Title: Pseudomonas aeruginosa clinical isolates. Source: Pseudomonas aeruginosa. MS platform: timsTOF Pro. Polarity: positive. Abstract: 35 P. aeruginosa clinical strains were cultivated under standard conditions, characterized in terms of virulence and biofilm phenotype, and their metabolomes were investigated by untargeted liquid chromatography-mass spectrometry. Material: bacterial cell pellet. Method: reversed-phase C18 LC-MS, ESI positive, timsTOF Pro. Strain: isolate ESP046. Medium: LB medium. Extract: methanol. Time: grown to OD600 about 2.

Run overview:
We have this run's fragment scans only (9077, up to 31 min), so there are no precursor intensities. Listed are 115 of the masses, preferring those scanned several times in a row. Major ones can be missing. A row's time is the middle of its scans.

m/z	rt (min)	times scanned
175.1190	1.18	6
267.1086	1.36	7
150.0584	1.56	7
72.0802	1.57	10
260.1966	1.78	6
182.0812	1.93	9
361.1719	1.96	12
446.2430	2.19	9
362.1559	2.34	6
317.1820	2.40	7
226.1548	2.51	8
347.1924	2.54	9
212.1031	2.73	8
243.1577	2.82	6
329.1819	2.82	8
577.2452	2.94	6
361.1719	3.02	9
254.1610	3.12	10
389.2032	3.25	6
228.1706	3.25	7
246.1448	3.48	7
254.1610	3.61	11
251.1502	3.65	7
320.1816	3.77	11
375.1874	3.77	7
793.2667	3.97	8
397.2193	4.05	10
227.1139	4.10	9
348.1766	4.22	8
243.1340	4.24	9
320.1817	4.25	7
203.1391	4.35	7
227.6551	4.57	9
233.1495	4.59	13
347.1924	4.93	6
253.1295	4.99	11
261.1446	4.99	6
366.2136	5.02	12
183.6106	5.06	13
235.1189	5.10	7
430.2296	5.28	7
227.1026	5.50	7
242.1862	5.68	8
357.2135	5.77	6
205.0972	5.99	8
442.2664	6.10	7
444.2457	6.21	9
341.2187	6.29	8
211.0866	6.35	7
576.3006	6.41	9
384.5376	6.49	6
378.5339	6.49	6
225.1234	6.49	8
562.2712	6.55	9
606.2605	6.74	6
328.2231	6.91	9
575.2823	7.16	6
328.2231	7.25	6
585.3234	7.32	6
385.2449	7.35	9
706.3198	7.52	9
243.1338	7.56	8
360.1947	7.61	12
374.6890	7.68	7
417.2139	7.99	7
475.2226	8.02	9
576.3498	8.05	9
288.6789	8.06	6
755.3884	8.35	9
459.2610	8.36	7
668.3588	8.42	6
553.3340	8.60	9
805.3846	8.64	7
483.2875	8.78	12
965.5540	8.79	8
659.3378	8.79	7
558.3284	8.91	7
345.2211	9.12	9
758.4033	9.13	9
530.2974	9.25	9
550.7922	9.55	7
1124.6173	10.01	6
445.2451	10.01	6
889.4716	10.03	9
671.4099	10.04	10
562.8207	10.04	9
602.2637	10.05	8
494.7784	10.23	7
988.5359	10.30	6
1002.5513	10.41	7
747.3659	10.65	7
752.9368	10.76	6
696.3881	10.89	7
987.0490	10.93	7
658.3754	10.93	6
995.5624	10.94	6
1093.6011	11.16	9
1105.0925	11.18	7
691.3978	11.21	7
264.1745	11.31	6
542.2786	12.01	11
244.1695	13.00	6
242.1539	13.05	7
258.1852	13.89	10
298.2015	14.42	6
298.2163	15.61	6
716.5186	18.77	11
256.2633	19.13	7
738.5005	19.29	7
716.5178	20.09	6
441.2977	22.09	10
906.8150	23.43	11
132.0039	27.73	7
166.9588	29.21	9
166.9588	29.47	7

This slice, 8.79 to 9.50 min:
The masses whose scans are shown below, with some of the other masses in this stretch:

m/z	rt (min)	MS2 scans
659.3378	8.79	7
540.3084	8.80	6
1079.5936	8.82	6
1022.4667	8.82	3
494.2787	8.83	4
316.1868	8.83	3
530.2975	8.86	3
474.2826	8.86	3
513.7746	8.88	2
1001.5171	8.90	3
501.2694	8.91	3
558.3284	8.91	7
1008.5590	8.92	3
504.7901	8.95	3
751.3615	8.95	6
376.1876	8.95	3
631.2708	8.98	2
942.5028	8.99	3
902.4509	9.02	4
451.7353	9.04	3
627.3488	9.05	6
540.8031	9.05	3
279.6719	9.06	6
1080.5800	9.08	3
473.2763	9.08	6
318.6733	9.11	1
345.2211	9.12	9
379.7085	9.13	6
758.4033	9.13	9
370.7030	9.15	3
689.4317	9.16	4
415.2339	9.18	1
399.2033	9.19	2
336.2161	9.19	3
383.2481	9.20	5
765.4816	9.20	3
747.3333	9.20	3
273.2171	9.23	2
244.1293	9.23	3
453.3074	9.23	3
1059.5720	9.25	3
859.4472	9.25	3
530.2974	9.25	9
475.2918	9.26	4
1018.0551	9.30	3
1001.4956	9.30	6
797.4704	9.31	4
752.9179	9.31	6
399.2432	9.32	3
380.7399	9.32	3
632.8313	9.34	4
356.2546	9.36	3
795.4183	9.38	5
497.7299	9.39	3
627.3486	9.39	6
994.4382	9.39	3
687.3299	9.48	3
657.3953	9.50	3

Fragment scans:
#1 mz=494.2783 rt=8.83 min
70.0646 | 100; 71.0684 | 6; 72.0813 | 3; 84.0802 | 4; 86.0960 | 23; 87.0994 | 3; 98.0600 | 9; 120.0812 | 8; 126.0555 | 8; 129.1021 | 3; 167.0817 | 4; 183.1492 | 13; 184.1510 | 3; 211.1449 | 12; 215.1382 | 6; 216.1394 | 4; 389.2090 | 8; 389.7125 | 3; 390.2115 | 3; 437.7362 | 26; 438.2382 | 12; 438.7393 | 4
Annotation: By mass alone: 126.0555 C6H8NO2+, 120.0812 C8H10N+, 98.0600 C5H8NO+, 86.0960 C5H12N+, 70.0646 C4H8N+. Possible markers: 86.0960 (leucine or isoleucine immonium), 70.0646 (proline immonium).

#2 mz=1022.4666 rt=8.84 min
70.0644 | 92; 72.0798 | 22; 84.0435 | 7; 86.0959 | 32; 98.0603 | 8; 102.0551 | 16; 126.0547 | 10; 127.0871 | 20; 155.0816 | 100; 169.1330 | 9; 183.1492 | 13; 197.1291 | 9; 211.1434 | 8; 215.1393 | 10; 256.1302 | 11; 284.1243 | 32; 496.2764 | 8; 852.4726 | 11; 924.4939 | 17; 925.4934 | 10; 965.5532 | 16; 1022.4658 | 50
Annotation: By mass alone: 155.0816 C7H11N2O2+, 127.0871 C6H11N2O+, 102.0551 C4H8NO2+, 98.0603 C5H8NO+, 86.0959 C5H12N+. Possible markers: 86.0959 (leucine or isoleucine immonium).

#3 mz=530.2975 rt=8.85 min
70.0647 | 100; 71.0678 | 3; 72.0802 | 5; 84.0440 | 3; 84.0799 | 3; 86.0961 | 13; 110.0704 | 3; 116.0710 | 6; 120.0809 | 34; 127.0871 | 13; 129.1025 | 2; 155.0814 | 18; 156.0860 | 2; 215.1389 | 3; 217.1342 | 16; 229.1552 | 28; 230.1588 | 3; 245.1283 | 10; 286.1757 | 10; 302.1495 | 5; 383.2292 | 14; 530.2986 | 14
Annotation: [M+H]+ of C27H39N5O6; a weak lead is CCC(C)C(NC(=O)C1CCCN1C(=O)CNC(=O)C1CCCN1C(=O)C(N)Cc1ccccc1)C(=O)O or something close to it. Estimated probability 0.53. Class: Polypeptides.
Chance of each structure for C27H39N5O6 [M+H]+: CCC(C)C(NC(=O)C1CCCN1C(=O)CNC(=O)C1CCCN1C(=O)C(N)Cc1ccccc1)C(=O)O 0.40; CC(C)CC(NC(=O)C1CCCN1C(=O)CNC(=O)C1CCCN1C(=O)C(N)Cc1ccccc1)C(=O)O (in silico) 0.04; something else 0.56
Annotated peaks: 70.0647 C4H8N+; 72.0802 C4H10N+; 86.0961 C5H12N+; 116.0710 C5H10NO2+; 120.0809 C8H10N+; 127.0871 C6H11N2O+; 155.0814 C7H11N2O2+; 217.1342 C13H17N2O+; 229.1552 C11H21N2O3+; 245.1283 C14H17N2O2+; 286.1757 C13H24N3O4+; 302.1495 C16H20N3O3+; 383.2292 C18H31N4O5+; 530.2986 C27H40N5O6+ precursor

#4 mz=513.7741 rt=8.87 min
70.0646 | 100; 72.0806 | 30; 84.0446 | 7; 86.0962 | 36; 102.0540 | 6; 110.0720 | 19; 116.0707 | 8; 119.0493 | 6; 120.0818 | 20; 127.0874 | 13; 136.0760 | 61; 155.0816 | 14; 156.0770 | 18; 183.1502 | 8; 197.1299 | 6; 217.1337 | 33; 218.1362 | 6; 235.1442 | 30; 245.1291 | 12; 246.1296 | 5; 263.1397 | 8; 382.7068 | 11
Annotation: By mass alone: 156.0770 C6H10N3O2+, 155.0816 C7H11N2O2+, 136.0760 C8H10NO+, 127.0874 C6H11N2O+, 116.0707 C5H10NO2+, 86.0962 C5H12N+, 84.0446 C4H6NO+, 72.0806 C4H10N+, 70.0646 C4H8N+. Possible markers: 136.0760 (tyrosine immonium), 86.0962 (leucine or isoleucine immonium), 70.0646 (proline immonium).

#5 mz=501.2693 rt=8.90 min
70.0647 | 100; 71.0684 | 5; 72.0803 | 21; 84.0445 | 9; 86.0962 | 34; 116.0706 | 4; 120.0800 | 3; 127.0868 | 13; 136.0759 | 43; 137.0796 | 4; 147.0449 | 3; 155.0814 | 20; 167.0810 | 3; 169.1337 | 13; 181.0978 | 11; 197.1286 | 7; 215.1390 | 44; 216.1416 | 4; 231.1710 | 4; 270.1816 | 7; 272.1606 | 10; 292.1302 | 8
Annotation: By mass alone: 169.1337 C9H17N2O+, 155.0814 C7H11N2O2+, 136.0759 C8H10NO+, 127.0868 C6H11N2O+, 86.0962 C5H12N+, 84.0445 C4H6NO+, 72.0803 C4H10N+, 70.0647 C4H8N+. Possible markers: 136.0759 (tyrosine immonium), 86.0962 (leucine or isoleucine immonium), 70.0647 (proline immonium).

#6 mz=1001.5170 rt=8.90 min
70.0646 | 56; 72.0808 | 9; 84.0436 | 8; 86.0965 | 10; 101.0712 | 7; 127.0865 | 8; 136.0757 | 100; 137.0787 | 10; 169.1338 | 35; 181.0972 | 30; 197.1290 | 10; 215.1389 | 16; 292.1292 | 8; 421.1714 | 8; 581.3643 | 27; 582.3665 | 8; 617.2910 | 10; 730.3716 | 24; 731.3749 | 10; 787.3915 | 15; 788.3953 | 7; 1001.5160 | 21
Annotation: By mass alone: 169.1338 C9H17N2O+, 136.0757 C8H10NO+, 127.0865 C6H11N2O+, 101.0712 C4H9N2O+, 86.0965 C5H12N+, 72.0808 C4H10N+, 70.0646 C4H8N+. Possible markers: 136.0757 (tyrosine immonium), 70.0646 (proline immonium).

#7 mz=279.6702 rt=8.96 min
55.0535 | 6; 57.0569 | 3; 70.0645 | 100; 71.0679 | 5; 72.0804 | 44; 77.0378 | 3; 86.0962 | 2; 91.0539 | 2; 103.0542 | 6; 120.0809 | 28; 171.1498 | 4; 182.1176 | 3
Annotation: By mass alone: 72.0804 C4H10N+, 70.0645 C4H8N+. Possible markers: 70.0645 (proline immonium).

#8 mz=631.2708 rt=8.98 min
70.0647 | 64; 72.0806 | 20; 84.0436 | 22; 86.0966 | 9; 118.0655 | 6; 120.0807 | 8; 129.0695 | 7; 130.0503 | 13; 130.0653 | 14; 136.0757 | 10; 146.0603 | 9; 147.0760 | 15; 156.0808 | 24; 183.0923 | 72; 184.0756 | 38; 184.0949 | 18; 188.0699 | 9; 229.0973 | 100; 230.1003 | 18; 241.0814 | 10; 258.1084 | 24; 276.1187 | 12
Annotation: By mass alone: 156.0808 C11H10N+, 147.0760 C5H11N2O3+, 136.0757 C8H10NO+, 130.0653 C9H8N+, 130.0503 C5H8NO3+, 129.0695 C10H9+, 120.0807 C8H10N+, 118.0655 C8H8N+, 86.0966 C5H12N+, 72.0806 C4H10N+, 70.0647 C4H8N+. Possible markers: 70.0647 (proline immonium).

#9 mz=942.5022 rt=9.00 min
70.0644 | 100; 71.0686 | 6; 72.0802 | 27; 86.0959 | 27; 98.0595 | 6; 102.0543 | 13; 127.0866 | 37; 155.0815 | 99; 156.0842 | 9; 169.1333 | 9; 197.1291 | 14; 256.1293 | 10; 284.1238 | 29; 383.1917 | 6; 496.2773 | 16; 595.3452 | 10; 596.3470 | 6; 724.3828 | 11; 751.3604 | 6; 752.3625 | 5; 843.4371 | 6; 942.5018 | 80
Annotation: By mass alone: 155.0815 C7H11N2O2+, 127.0866 C6H11N2O+, 86.0959 C5H12N+, 72.0802 C4H10N+. Possible markers: 86.0959 (leucine or isoleucine immonium).

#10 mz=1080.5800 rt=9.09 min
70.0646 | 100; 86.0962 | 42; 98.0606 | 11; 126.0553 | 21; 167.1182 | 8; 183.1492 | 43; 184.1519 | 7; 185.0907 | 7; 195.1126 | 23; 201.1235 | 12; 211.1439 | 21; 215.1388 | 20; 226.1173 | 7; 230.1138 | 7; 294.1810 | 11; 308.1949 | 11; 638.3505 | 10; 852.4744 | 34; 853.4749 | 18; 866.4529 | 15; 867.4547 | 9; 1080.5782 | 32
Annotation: By mass alone: 167.1182 C9H15N2O+, 126.0553 C6H8NO2+, 98.0606 C5H8NO+, 86.0962 C5H12N+, 70.0646 C4H8N+. Possible markers: 86.0962 (leucine or isoleucine immonium), 70.0646 (proline immonium).

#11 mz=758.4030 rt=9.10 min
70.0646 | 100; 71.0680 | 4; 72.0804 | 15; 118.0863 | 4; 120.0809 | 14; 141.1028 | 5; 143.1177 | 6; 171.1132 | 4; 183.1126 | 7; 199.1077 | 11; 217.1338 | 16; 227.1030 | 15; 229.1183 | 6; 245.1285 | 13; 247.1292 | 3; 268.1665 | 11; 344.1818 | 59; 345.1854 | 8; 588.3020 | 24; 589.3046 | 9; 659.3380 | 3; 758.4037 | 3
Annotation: Tentative formulas, best first: C31H60N5O16+, score 0.11. By mass alone: 141.1028 C7H13N2O+, 120.0809 C8H10N+, 72.0804 C4H10N+, 70.0646 C4H8N+. Possible markers: 70.0646 (proline immonium).

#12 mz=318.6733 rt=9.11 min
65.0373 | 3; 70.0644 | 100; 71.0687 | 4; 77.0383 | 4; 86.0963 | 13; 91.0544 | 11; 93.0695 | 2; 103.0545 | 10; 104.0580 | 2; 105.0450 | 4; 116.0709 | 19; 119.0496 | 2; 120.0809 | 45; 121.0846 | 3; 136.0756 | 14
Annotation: By mass alone: 116.0709 C5H10NO2+, 103.0545 C8H7+, 91.0544 C7H7+, 86.0963 C5H12N+.

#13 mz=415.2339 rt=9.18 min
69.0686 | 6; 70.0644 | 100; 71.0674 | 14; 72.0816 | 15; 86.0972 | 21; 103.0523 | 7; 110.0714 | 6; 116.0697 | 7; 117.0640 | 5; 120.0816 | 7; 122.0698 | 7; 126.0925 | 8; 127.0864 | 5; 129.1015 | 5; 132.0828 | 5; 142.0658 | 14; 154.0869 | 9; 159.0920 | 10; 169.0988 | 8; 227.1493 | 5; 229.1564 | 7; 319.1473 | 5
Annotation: Tentative composition C22H31N4O4+. Estimated probability 0.57.
Annotated peaks: 70.0644 C4H8N+; 72.0816 C4H10N+; 86.0972 C5H12N+; 110.0714 C5H8N3+; 120.0816 C8H10N+; 127.0864 C6H11N2O+; 129.1015 C6H13N2O+; 142.0658 C10H8N+; 154.0869 C8H12NO2+; 159.0920 C10H11N2+

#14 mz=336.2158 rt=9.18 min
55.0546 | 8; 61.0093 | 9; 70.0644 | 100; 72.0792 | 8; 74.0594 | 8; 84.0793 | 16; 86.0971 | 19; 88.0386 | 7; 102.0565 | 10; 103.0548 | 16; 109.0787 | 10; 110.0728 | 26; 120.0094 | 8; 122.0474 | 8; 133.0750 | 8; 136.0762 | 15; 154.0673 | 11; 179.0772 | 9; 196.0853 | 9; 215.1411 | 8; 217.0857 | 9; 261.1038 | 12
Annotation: Ion C19H30NO4+, likely [M+H]+ of C19H29NO4; structure open. This scan alone may not settle the call. Estimated probability 0.77.
Annotated peaks: 55.0546 C4H7+; 70.0644 C4H8N+; 74.0594 C3H8NO+; 86.0971 C5H12N+; 88.0386 C3H6NO2+; 103.0548 C8H7+; 136.0762 C8H10NO+

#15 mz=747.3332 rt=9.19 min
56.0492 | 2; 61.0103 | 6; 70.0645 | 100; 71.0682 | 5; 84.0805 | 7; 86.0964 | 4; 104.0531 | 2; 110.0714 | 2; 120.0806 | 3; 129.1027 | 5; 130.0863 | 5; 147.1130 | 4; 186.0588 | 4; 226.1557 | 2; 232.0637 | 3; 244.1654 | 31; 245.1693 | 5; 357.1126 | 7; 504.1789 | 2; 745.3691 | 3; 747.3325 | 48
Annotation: By mass alone: 130.0863 C6H12NO2+, 84.0805 C5H10N+, 70.0645 C4H8N+. Possible markers: 70.0645 (proline immonium).

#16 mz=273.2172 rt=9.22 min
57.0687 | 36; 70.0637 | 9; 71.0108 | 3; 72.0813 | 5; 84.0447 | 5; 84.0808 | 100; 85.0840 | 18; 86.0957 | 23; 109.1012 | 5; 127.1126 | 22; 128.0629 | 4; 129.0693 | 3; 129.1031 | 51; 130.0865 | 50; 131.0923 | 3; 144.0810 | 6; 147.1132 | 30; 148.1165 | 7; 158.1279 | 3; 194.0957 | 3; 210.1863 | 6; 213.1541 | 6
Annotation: Tentatively Lys-C8:0, CCCCCCCC(=O)NC(CCCCN)C(=O)O (C14H28N2O3, [M+H]+). Estimated probability 0.57. Class: Carboxylic acids and derivatives.
Chance of each structure for C14H28N2O3 [M+H]+: Lys-C8:0, CCCCCCCC(=O)NC(CCCCN)C(=O)O 0.57; N(6)-(Octanoyl)lysine, CCCCCCCC(=O)NCCCCC(N)C(=O)O 0.10; something else 0.33
Annotated peaks: 72.0813 C4H10N+; 84.0447 C4H6NO+; 84.0808 C5H10N+; 86.0957 C5H12N+; 109.1012 C8H13+; 127.1126 C8H15O+; 129.1031 C6H13N2O+; 130.0865 C6H12NO2+; 144.0810 C10H10N+; 147.1132 C6H15N2O2+; 210.1863 C13H24NO+

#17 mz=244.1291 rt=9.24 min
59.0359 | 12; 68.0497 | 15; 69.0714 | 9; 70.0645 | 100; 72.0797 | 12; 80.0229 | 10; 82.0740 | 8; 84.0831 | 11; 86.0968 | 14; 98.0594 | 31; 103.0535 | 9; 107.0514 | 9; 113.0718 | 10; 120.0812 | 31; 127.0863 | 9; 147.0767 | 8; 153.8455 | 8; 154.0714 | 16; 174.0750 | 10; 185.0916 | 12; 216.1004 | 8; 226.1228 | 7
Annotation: Ion C10H18N3O4+, likely [M+H]+ of C10H17N3O4; structure open. Estimated probability 0.71. Class: Carboxylic acids and derivatives.
Chance of each structure for C10H17N3O4 [M+H]+: Pro-Gly-Ala, CC(NC(=O)CNC(=O)C1CCCN1)C(=O)O 0.10; Pro-Gln, NC(=O)CCC(NC(=O)C1CCCN1)C(=O)O 0.06; something else 0.84
Annotated peaks: 68.0497 C4H6N+; 70.0645 C4H8N+; 86.0968 C5H12N+; 98.0594 C5H8NO+; 103.0535 C8H7+; 113.0718 C5H9N2O+; 120.0812 C8H10N+; 127.0863 C6H11N2O+; 147.0767 C5H11N2O3+; 185.0916 C8H13N2O3+

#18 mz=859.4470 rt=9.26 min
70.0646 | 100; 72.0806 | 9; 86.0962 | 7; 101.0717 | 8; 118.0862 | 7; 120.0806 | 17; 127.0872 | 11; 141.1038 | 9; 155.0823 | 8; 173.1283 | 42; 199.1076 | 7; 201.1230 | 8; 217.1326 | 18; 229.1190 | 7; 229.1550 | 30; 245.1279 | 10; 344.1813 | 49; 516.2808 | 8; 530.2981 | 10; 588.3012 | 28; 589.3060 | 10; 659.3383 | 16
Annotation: By mass alone: 127.0872 C6H11N2O+, 120.0806 C8H10N+, 118.0862 C5H12NO2+, 101.0717 C4H9N2O+, 86.0962 C5H12N+, 72.0806 C4H10N+, 70.0646 C4H8N+. Possible markers: 120.0806 (phenylalanine immonium), 70.0646 (proline immonium).

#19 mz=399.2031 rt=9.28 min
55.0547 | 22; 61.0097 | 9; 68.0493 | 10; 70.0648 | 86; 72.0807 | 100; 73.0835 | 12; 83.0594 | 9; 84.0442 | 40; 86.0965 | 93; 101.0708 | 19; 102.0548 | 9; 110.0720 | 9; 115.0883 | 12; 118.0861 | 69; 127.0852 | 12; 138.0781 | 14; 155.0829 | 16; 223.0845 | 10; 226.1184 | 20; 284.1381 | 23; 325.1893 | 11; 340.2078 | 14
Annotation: Tentative composition C21H27N4O4+. This scan alone may not settle the call. Estimated probability 0.71.
Annotated peaks: 55.0547 C4H7+; 68.0493 C4H6N+; 70.0648 C4H8N+; 72.0807 C4H10N+; 84.0442 C4H6NO+; 86.0965 C5H12N+; 101.0708 C4H9N2O+; 102.0548 C4H8NO2+; 110.0720 C5H8N3+; 118.0861 C5H12NO2+; 138.0781 C7H10N2O+•; 226.1184 C10H16N3O3+

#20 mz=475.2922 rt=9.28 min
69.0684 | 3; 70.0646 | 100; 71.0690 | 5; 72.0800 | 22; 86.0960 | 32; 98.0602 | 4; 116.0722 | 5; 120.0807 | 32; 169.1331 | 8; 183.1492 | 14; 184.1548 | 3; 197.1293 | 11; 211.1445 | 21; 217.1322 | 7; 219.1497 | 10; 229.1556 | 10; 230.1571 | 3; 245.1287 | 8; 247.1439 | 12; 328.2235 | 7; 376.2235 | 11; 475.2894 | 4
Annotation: Ion C25H39N4O5+, likely [M+H]+ of C25H38N4O5; structure open. Estimated probability 0.97. Class: Polypeptides.
Chance of each structure for C25H38N4O5 [M+H]+: CCC(C)C(NC(=O)C1CCCN1C(=O)C(N)Cc1ccccc1)C(=O)NC(C(=O)O)C(C)C 0.08; CC(C)CC(NC(=O)C1CCCN1C(=O)C(N)Cc1ccccc1)C(=O)NC(C(=O)O)C(C)C (in silico) 0.07; something else 0.85
Annotated peaks: 70.0646 C4H8N+; 72.0800 C4H10N+; 86.0960 C5H12N+; 120.0807 C8H10N+; 169.1331 C9H17N2O+; 183.1492 C10H19N2O+; 197.1293 C10H17N2O2+; 211.1445 C11H19N2O2+; 219.1497 C13H19N2O+; 229.1556 C11H21N2O3+; 245.1287 C14H17N2O2+; 247.1439 C14H19N2O2+; 328.2235 C16H30N3O4+; 376.2235 C20H30N3O4+; 475.2894 C25H39N4O5+ precursor

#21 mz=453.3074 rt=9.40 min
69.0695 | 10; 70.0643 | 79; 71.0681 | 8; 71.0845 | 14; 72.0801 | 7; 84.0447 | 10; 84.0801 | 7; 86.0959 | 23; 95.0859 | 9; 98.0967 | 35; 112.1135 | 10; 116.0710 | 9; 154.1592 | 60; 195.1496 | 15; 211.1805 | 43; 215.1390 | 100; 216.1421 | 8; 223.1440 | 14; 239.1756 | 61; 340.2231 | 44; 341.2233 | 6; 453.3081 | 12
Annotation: Ion C23H41N4O5+, likely [M+H]+ of C23H40N4O5; structure open. Estimated probability 0.94.
Annotated peaks: 69.0695 C5H9+; 70.0643 C4H8N+; 72.0801 C4H10N+; 84.0447 C4H6NO+; 84.0801 C5H10N+; 86.0959 C5H12N+; 95.0859 C7H11+; 98.0967 C6H12N+; 116.0710 C5H10NO2+; 154.1592 C10H20N+; 195.1496 C11H19N2O+; 211.1805 C12H23N2O+; 215.1390 C10H19N2O3+; 223.1440 C12H19N2O2+; 239.1756 C13H23N2O2+; 340.2231 C17H30N3O4+; 341.2233 C21H29N2O2+; 453.3081 C23H41N4O5+ precursor

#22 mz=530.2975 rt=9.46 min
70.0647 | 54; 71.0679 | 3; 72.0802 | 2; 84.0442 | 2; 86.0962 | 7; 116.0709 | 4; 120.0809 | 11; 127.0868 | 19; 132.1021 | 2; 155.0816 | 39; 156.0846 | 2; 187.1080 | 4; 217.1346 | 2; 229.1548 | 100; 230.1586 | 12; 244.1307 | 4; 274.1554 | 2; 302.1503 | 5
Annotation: Ion C27H40N5O6+, likely [M+H]+ of C27H39N5O6; structure open. Estimated probability 0.99. Class: Polypeptides.
Chance of each structure for C27H39N5O6 [M+H]+: CCC(C)C(NC(=O)C1CCCN1C(=O)C(Cc1ccccc1)NC(=O)C1CCCN1C(=O)CN)C(=O)O 0.49; CC(C)CC(NC(=O)C1CCCN1C(=O)C(Cc1ccccc1)NC(=O)C1CCCN1C(=O)CN)C(=O)O 0.21; something else 0.30
Annotated peaks: 70.0647 C4H8N+; 86.0962 C5H12N+; 116.0709 C5H10NO2+; 120.0809 C8H10N+; 127.0868 C6H11N2O+; 155.0816 C7H11N2O2+; 187.1080 C8H15N2O3+; 229.1548 C11H21N2O3+; 302.1503 C16H20N3O3+

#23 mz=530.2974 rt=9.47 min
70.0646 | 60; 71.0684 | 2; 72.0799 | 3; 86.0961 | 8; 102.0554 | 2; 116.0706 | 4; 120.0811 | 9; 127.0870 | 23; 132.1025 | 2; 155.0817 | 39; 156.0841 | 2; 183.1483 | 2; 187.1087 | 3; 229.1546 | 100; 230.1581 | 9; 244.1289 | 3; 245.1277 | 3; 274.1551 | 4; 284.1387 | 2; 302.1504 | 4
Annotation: Ion C27H40N5O6+, likely [M+H]+ of C27H39N5O6; structure open. Estimated probability 0.98. Class: Polypeptides.
Chance of each structure for C27H39N5O6 [M+H]+: CCC(C)C(NC(=O)C1CCCN1C(=O)C(Cc1ccccc1)NC(=O)C1CCCN1C(=O)CN)C(=O)O 0.49; CC(C)CC(NC(=O)C1CCCN1C(=O)C(Cc1ccccc1)NC(=O)C1CCCN1C(=O)CN)C(=O)O 0.21; something else 0.30
Annotated peaks: 70.0646 C4H8N+; 86.0961 C5H12N+; 120.0811 C8H10N+; 127.0870 C6H11N2O+; 155.0817 C7H11N2O2+; 229.1546 C11H21N2O3+; 302.1504 C16H20N3O3+

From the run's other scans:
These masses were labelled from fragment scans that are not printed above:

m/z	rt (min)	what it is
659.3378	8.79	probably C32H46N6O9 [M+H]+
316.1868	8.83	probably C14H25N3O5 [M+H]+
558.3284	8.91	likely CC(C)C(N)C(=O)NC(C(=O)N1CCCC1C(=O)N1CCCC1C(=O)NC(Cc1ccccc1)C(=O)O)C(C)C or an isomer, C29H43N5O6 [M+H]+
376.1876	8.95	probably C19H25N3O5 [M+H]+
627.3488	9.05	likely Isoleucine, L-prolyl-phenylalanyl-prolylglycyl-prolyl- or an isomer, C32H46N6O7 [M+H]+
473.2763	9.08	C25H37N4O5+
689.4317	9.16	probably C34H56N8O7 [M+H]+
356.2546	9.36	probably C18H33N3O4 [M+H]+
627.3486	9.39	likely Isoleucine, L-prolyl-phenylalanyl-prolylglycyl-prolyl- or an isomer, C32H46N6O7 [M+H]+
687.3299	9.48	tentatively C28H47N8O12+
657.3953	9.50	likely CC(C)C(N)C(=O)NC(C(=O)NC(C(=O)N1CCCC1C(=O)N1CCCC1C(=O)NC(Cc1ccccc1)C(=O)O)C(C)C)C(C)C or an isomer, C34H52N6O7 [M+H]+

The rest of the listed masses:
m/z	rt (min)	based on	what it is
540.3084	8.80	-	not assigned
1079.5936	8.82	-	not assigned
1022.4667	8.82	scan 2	not assigned
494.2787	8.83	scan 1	not assigned
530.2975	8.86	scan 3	tentatively CCC(C)C(NC(=O)C1CCCN1C(=O)CNC(=O)C1CCCN1C(=O)C(N)Cc1ccccc1)C(=O)O or an isomer, C27H39N5O6 [M+H]+
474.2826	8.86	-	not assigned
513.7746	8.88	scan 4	not assigned
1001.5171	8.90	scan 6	not assigned
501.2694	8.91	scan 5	not assigned
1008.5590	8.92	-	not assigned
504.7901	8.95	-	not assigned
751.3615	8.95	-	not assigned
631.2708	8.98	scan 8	not assigned
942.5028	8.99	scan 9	not assigned
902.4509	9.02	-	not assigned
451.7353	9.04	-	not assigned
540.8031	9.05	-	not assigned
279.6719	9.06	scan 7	not assigned
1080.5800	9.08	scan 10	not assigned
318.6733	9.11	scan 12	not assigned
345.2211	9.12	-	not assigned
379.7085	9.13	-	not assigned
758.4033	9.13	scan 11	not assigned
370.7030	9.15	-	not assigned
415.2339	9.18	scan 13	tentatively C22H31N4O4+
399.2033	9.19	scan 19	tentatively C21H27N4O4+
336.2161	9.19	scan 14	probably C19H29NO4 [M+H]+
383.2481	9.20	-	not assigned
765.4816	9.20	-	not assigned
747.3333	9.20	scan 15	not assigned
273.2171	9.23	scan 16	tentatively Lys-C8:0, C14H28N2O3 [M+H]+
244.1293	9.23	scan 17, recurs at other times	probably C10H17N3O4 [M+H]+ (perhaps background, or a peak's tail)
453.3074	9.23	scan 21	probably C23H40N4O5 [M+H]+
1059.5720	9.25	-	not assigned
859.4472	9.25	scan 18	not assigned
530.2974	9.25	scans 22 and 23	probably C27H39N5O6 [M+H]+
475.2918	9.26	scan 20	probably C25H38N4O5 [M+H]+
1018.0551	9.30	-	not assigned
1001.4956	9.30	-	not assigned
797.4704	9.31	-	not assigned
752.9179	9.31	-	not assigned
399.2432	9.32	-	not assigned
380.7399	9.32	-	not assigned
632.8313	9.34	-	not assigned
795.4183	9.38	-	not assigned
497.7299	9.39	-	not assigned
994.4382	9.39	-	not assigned